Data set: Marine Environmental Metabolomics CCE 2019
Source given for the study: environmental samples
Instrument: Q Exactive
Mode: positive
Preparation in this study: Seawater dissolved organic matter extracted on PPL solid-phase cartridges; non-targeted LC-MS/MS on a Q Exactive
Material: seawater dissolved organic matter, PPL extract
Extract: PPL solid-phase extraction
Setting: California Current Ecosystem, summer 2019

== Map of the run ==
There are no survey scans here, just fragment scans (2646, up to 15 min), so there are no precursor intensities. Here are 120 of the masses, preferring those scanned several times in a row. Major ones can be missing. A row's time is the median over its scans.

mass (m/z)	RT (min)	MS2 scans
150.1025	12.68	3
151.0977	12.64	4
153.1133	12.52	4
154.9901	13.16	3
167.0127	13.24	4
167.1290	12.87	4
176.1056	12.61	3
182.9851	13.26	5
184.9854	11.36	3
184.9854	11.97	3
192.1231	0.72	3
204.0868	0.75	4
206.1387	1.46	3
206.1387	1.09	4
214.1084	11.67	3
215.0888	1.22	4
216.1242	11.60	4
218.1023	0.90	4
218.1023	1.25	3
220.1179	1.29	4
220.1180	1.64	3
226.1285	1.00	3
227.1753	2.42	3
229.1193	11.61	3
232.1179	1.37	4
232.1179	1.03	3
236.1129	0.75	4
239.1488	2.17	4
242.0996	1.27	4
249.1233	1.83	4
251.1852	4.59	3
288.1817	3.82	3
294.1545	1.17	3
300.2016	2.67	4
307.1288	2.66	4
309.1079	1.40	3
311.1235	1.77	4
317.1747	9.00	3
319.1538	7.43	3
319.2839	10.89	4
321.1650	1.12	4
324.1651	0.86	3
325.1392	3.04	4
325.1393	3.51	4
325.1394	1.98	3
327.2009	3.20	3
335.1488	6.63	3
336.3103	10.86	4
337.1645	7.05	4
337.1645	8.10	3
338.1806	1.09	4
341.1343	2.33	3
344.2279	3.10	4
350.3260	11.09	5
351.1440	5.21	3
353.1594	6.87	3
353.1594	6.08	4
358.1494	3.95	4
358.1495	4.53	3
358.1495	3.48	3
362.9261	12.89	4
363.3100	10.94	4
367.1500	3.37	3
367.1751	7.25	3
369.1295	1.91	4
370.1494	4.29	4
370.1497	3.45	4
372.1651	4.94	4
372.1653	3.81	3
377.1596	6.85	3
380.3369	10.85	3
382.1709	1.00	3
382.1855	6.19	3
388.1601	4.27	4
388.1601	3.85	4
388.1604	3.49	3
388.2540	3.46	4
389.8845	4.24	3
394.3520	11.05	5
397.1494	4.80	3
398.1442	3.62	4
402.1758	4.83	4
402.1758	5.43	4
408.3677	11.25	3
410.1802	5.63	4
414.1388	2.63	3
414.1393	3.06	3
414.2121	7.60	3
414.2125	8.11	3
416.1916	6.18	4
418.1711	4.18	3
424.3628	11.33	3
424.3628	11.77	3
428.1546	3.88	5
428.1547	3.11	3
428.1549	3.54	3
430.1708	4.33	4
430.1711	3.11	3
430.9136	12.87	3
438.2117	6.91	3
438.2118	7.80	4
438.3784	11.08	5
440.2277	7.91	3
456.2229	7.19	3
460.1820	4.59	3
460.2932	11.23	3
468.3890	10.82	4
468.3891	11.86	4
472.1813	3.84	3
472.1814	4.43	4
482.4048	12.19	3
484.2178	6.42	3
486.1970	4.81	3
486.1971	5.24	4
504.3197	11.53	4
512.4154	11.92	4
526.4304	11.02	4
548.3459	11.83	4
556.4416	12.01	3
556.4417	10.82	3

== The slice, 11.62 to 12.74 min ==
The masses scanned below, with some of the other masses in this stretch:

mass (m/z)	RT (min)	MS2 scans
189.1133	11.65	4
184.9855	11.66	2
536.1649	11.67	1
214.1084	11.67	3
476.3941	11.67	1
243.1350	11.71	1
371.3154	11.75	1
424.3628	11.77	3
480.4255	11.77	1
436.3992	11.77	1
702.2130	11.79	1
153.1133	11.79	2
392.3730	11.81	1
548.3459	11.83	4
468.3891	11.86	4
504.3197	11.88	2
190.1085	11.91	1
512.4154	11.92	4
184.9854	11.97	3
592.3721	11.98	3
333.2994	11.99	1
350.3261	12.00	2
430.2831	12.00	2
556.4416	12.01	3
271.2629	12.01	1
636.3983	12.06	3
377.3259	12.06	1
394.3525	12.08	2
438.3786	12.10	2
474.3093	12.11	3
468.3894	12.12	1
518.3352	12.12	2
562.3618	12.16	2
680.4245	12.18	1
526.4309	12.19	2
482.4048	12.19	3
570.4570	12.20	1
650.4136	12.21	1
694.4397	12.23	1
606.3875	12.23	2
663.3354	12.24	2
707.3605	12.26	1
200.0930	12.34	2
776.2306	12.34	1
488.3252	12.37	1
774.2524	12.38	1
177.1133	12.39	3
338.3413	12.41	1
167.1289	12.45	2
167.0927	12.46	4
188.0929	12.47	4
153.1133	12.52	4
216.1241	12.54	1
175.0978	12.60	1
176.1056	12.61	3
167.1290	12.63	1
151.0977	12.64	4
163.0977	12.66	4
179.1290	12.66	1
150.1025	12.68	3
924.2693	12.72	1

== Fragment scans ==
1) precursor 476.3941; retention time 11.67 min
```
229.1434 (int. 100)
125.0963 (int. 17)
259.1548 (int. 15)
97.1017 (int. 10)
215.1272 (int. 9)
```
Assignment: C26H54NO6+; most likely C26H50O6 as [M+NH4]+. No structure assigned.

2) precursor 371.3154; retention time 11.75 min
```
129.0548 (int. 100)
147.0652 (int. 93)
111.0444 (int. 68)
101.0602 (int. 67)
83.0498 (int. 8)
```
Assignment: C22H42O4, [M+H]+: Di(2-ethylhexyl) adipate or an isomer (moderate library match). CCCCC(CC)COC(=O)CCCCC(=O)OCC(CC)CCCC

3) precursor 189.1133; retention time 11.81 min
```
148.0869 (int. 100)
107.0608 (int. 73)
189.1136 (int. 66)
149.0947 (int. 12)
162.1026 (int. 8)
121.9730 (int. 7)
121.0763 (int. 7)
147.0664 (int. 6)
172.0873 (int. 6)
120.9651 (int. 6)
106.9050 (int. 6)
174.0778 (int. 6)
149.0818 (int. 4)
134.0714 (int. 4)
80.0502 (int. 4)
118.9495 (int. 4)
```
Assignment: Assigned ions: 162.1026 C9H12N3+, 148.0869 C8H10N3+, 107.0608 C6H7N2+. Ion formula C10H13N4+; adduct and structure open.

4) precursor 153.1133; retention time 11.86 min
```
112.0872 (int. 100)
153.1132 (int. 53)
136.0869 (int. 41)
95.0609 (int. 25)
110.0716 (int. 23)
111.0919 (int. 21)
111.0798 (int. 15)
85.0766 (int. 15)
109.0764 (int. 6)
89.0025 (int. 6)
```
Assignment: Ion formula C7H13N4+; adduct and structure open.

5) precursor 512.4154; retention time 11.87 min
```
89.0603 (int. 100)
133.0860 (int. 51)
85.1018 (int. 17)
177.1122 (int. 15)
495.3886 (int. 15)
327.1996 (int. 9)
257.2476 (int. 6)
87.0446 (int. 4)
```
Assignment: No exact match. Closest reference: Polidocanol, CCCCCCCCCCCCOCCOCCOCCOCCOCCOCCOCCOCCOCCO ([M+NH4]+ 600.4681), shifted by -88.0524 (-C4H8O2). (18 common, 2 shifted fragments) Formula C26H54O8, [M+NH4]+. Treat the relationship as a lead only.

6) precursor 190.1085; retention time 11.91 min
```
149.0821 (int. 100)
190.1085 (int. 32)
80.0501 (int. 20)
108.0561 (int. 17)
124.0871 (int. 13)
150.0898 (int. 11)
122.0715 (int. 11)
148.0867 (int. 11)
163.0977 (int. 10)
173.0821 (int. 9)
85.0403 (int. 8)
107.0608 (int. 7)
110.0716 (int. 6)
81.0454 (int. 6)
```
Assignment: Assigned product ions: 149.0821 C7H9N4+, 80.0501 C5H6N+. Ion formula C9H12N5+; adduct and structure open.

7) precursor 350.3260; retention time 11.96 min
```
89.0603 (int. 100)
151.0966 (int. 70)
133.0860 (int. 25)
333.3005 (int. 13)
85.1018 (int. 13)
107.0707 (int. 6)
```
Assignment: [M+NH4]+ of C19H40O4; a weak lead is 2-[2-(2-tridecoxyethoxy)ethoxy]ethanol, CCCCCCCCCCCCCOCCOCCOCCO or something close to it. Likely class: Organooxygen compounds.

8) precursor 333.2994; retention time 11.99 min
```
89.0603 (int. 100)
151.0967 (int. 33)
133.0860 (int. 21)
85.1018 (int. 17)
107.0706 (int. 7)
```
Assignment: Appears at about the same time as scan 7, and the two masses fit one molecule, C19H40O4, as [M+NH4]+ there and [M+H]+ here. That would make the ion C19H41O4+.

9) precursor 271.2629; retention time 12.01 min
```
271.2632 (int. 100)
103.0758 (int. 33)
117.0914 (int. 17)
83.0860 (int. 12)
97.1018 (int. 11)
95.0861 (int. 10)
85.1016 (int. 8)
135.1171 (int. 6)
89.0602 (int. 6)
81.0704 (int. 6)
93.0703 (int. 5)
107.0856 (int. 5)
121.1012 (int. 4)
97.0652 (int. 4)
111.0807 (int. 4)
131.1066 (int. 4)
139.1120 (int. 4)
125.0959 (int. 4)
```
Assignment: C17H35O2+; most likely C17H34O2 as [M+H]+. No structure assigned.

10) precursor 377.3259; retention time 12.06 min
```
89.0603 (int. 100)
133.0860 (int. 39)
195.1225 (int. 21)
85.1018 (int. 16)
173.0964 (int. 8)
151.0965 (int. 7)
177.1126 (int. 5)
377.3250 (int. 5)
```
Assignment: Peaks explained: 195.1225 C8H19O5+, 151.0965 C6H15O4+, 85.1018 C6H13+. Ion formula C21H45O5+; adduct and structure open. Likely class: Organooxygen compounds.

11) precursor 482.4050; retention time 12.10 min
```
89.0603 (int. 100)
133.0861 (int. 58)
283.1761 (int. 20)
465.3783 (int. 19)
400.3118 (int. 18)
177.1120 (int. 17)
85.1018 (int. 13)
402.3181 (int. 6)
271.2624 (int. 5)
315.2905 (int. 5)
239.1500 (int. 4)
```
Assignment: C25H56NO7+; most likely C25H52O7 as [M+NH4]+. No structure assigned. Likely class: Organooxygen compounds.

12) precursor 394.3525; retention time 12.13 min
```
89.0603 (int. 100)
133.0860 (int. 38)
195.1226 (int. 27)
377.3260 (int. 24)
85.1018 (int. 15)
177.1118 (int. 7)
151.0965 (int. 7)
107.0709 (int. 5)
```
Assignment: C21H48NO5+; most likely C21H44O5 as [M+NH4]+. No structure assigned. Likely class: Organooxygen compounds.
Candidates for C21H44O5 [M+NH4]+, with the chance of each:
  2-[2-[2-(2-tridecoxyethoxy)ethoxy]ethoxy]ethanol, CCCCCCCCCCCCCOCCOCCOCCOCCO: 9%
  2-[2-[2-(2-tridecan-7-yloxyethoxy)ethoxy]ethoxy]ethanol, CCCCCCC(CCCCCC)OCCOCCOCCOCCO: 6%
  CCCCCCCCCCCC(C)OCCOCCOCCOCCO (in silico): 4%
  something else: 81%

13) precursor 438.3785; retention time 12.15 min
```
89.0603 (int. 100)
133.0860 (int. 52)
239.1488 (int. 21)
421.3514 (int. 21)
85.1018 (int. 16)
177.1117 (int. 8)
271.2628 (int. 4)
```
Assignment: C23H52NO6+; most likely C23H48O6 as [M+NH4]+. No structure assigned. Likely class: Organooxygen compounds.

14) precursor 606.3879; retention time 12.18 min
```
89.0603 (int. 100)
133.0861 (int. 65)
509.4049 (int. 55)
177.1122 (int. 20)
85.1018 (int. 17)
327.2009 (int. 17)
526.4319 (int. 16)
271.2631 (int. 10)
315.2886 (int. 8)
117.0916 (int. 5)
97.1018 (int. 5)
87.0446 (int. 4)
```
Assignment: Fragment formulas: 509.4049 C27H57O8+, 327.2009 C14H31O8+, 177.1122 C8H17O4+, 133.0861 C6H13O3+, 89.0603 C4H9O2+, 85.1018 C6H13+. C27H60NO11S+; most likely C27H56O11S as [M+NH4]+. No structure assigned. Likely class: Organic sulfuric acids and derivatives.
Candidates for C27H56O11S [M+NH4]+, with the chance of each:
  CCCCCCCCCCCCCOCCOCCOCCOCCOCCOCCOCCOS(=O)(=O)O: 47%
  something else: 53%

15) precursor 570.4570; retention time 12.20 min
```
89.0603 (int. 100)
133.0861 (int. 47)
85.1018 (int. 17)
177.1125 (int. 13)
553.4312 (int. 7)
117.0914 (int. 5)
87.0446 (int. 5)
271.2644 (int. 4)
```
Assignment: Ion formula C29H64NO9+; adduct and structure open.

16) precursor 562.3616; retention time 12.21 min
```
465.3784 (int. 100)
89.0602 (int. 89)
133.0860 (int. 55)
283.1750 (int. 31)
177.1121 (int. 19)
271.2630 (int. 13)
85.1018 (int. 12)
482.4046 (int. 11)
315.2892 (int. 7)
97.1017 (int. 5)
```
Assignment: C25H56NO10S+; most likely C25H52O10S as [M+NH4]+. No structure assigned. Likely class: Organic sulfuric acids and derivatives.
Candidates for C25H52O10S [M+NH4]+, with the chance of each:
  CCCCCCCCCCCCCOCCOCCOCCOCCOCCOCCOS(=O)(=O)O: 47%
  something else: 53%

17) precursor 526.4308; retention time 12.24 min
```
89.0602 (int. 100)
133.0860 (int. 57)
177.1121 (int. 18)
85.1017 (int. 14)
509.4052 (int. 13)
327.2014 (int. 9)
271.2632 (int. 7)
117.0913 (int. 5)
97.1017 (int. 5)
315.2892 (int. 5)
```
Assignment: Fragment formulas: 509.4052 C27H57O8+, 327.2014 C14H31O8+, 271.2632 C17H35O2+, 85.1017 C6H13+. C27H60NO8+; most likely C27H56O8 as [M+NH4]+. No structure assigned. Likely class: Organooxygen compounds.
Candidates for C27H56O8 [M+NH4]+, with the chance of each:
  CCCCCCCCCCCCCOCCOCCOCCOCCOCCOCCOCCO: 19%
  CCCCCCCCCCCC(C)OCCOCCOCCOCCOCCOCCOCCO (in silico): 10%
  something else: 71%

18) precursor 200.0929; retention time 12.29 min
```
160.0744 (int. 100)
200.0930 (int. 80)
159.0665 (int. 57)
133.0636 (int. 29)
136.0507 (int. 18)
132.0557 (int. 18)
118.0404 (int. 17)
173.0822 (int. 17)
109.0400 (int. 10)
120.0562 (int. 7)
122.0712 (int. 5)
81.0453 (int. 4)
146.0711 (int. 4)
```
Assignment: Fragments: 173.0822 C9H9N4+, 159.0665 C8H7N4+, 132.0557 C7H6N3+, 122.0712 C6H8N3+, 120.0562 C6H6N3+, 118.0404 C6H4N3+. Ion formula C10H10N5+; adduct and structure open.

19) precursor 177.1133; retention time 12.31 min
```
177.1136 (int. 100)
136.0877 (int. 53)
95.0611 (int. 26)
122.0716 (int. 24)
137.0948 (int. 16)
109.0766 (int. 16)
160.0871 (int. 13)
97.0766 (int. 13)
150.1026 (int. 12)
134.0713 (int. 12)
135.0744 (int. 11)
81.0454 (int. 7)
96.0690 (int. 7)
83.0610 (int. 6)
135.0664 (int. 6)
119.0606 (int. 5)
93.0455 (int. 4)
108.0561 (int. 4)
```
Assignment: Ion formula C9H13N4+; adduct and structure open.

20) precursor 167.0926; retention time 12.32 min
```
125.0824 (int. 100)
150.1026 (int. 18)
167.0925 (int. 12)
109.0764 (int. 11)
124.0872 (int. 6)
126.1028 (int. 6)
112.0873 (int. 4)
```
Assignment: C7H11N4O+; most likely C7H10N4O as [M+H]+. No structure assigned. Likely class: Organonitrogen compounds.
Candidates for C7H10N4O [M+H]+, with the chance of each:
  CC(=O)Nc1nc(C)nc(C)n1 (in silico): 6%
  CC(=O)Nc1nnc(C)c(C)n1 (in silico): 5%
  N-[6-(methylamino)pyrimidin-4-yl]acetamide, CNc1cc(NC(C)=O)ncn1: 4%
  something else: 85%

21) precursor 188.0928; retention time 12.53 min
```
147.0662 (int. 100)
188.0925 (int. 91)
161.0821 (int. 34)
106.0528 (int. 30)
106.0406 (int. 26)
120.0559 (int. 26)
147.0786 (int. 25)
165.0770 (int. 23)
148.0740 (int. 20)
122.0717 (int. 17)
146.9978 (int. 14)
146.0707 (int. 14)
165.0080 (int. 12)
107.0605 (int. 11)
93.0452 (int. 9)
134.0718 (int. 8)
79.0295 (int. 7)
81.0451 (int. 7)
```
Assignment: Ion formula C9H10N5+; adduct and structure open.

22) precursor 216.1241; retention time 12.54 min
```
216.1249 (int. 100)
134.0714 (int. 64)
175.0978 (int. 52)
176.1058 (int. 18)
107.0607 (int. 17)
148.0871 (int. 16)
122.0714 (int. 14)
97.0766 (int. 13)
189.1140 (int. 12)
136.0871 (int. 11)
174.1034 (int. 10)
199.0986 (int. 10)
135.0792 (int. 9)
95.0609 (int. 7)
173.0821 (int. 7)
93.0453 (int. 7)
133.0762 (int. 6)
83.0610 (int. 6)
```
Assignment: Ion formula C11H14N5+; adduct and structure open.

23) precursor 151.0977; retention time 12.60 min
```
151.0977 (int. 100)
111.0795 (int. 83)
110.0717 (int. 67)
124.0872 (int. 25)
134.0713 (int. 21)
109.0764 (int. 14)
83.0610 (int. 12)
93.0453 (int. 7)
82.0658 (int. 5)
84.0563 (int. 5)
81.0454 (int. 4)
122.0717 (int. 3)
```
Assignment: Peaks explained: 134.0713 C7H8N3+, 124.0872 C6H10N3+, 110.0717 C5H8N3+. Ion formula C7H11N4+; adduct and structure open.

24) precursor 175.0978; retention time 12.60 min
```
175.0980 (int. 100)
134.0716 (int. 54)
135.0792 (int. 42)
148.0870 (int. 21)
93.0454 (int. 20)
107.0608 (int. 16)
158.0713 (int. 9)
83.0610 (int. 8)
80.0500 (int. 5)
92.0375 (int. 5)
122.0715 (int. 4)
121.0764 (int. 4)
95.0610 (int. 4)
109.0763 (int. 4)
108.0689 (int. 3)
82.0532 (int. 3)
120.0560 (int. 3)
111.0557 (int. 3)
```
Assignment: Ion formula C9H11N4+; adduct and structure open.

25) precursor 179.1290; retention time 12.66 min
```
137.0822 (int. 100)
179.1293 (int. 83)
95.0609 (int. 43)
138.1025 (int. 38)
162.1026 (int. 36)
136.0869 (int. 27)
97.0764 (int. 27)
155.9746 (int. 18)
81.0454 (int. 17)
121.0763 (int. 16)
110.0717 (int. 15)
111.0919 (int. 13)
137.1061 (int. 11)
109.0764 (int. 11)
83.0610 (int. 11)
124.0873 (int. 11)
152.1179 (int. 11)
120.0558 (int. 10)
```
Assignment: Fragment formulas: 162.1026 C9H12N3+, 138.1025 C7H12N3+, 137.0822 C6H9N4+, 136.0869 C7H10N3+, 97.0764 C5H9N2+, 95.0609 C5H7N2+. Ion formula C9H15N4+; adduct and structure open.

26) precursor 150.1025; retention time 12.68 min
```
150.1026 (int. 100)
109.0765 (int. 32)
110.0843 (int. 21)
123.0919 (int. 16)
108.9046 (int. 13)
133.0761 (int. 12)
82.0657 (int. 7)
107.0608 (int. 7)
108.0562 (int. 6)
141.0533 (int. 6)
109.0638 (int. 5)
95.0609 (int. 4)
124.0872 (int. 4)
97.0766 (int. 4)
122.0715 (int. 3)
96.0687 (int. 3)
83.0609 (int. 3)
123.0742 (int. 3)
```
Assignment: Ion formula C8H12N3+; adduct and structure open.

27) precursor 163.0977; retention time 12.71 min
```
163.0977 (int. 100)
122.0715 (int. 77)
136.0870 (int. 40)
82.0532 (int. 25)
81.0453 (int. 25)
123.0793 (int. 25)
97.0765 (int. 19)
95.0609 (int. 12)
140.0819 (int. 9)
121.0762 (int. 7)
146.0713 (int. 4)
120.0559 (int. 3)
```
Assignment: Fragment formulas: 136.0870 C7H10N3+, 122.0715 C6H8N3+, 81.0453 C4H5N2+. Ion formula C8H11N4+; adduct and structure open.

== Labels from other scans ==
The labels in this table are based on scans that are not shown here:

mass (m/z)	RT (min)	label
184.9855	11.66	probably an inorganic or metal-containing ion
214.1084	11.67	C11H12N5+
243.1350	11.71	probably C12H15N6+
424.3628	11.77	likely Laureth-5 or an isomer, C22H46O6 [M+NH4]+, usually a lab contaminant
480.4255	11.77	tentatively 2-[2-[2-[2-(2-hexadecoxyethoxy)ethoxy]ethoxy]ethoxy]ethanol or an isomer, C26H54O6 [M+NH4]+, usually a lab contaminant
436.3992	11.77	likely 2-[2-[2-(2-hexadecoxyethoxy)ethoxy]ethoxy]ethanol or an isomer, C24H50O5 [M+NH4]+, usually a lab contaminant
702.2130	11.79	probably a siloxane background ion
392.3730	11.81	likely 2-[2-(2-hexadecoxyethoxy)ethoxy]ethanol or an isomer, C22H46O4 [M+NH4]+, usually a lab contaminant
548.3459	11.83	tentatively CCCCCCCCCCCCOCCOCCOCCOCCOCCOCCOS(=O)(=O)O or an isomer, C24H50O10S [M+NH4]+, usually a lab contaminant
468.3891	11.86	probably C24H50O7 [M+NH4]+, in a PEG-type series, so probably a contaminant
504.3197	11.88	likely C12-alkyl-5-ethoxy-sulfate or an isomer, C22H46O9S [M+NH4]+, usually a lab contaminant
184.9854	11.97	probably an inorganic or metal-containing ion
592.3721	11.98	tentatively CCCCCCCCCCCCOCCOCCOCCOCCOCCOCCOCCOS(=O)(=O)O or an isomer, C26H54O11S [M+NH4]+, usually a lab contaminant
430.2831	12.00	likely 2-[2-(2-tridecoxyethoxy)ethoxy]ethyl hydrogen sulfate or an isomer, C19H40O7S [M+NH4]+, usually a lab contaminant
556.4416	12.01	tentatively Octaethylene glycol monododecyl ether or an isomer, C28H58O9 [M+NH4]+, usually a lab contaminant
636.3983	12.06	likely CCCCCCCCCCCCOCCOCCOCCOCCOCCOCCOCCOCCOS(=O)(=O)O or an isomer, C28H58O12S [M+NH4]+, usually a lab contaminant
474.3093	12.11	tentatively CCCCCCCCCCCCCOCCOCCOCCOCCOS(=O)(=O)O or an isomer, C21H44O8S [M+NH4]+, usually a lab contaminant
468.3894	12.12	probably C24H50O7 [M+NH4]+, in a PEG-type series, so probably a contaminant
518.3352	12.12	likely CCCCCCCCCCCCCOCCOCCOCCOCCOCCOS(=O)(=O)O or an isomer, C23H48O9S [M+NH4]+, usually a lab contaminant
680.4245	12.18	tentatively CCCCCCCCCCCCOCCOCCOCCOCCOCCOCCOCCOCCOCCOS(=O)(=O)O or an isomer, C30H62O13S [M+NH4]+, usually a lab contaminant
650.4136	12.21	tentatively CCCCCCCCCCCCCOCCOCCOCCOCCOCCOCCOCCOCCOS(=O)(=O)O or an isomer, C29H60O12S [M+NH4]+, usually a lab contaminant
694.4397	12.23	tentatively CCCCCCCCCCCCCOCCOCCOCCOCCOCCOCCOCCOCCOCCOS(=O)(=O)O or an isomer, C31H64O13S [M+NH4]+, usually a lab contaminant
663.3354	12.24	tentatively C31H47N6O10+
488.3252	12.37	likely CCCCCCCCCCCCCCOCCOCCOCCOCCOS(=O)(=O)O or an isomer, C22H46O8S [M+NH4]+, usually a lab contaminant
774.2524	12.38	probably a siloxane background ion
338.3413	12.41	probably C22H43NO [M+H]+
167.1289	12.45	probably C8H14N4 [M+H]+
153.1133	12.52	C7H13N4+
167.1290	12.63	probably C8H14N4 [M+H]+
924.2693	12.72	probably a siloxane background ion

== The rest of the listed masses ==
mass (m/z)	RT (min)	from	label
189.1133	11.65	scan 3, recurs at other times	C10H13N4+ (perhaps background, or a peak's tail)
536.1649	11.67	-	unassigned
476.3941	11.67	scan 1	probably C26H50O6 [M+NH4]+
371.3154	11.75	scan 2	tentatively Di(2-ethylhexyl) adipate or an isomer, C22H42O4 [M+H]+, usually a lab contaminant
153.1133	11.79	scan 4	C7H13N4+
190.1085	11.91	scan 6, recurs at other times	C9H12N5+ (perhaps background, or a peak's tail)
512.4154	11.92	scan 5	probably C26H54O8 [M+NH4]+, in a PEG-type series, so probably a contaminant
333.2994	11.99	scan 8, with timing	probably [M+H]+ of the molecule that gives 350.3261 (tentatively 2-[2-(2-tridecoxyethoxy)ethoxy]ethanol or an isomer), usually a lab contaminant
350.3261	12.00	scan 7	tentatively 2-[2-(2-tridecoxyethoxy)ethoxy]ethanol or an isomer, C19H40O4 [M+NH4]+, usually a lab contaminant
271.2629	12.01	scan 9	probably C17H34O2 [M+H]+
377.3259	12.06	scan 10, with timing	probably [M+H]+ of the molecule that gives 394.3525 (C21H44O5), in a PEG-type series, so probably a contaminant
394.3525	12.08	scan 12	probably C21H44O5 [M+NH4]+, in a PEG-type series, so probably a contaminant
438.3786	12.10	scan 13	probably C23H48O6 [M+NH4]+, in a PEG-type series, so probably a contaminant
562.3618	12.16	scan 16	probably C25H52O10S [M+NH4]+, in a PEG-type series, so probably a contaminant
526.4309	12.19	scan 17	probably C27H56O8 [M+NH4]+, in a PEG-type series, so probably a contaminant
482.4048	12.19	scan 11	probably C25H52O7 [M+NH4]+, in a PEG-type series, so probably a contaminant
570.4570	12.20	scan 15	C29H64NO9+, in a PEG-type series, so probably a contaminant
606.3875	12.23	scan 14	probably C27H56O11S [M+NH4]+, in a PEG-type series, so probably a contaminant
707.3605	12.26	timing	probably [M+2Na-H]+ of the molecule that gives 680.4245 (C30H62O13S), usually a lab contaminant
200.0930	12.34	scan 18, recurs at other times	C10H10N5+ (perhaps background, or a peak's tail)
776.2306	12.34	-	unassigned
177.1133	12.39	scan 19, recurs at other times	C9H13N4+ (perhaps background, or a peak's tail)
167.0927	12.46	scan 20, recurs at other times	probably C7H10N4O [M+H]+ (perhaps background, or a peak's tail)
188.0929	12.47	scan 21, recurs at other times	C9H10N5+ (perhaps background, or a peak's tail)
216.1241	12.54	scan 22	C11H14N5+
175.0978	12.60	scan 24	C9H11N4+
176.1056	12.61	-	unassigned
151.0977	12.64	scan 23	C7H11N4+
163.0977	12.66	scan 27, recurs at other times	C8H11N4+ (perhaps background, or a peak's tail)
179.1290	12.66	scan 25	C9H15N4+
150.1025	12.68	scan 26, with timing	probably [M+H-NH3]+ of the molecule that gives 167.1290 (C8H14N4)

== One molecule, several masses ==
- At 12.00 min, 2 masses probably come from one molecule, tentatively 2-[2-(2-tridecoxyethoxy)ethoxy]ethanol or an isomer (C19H40O4), usually a lab contaminant: 350.3261 [M+NH4]+ and 333.2994 [M+H]+.
- At 12.08 min, 2 masses probably come from one molecule, C21H44O5, in a PEG-type series, so probably a contaminant: 394.3525 [M+NH4]+ and 377.3259 [M+H]+.
- At 12.18 min, 2 masses probably come from one molecule, tentatively CCCCCCCCCCCCOCCOCCOCCOCCOCCOCCOCCOCCOCCOS(=O)(=O)O or an isomer (C30H62O13S), usually a lab contaminant: 680.4245 [M+NH4]+ and 707.3605 [M+2Na-H]+.
- At 12.63 min, 2 masses probably come from one molecule, C8H14N4: 167.1290 [M+H]+ and 150.1025 [M+H-NH3]+.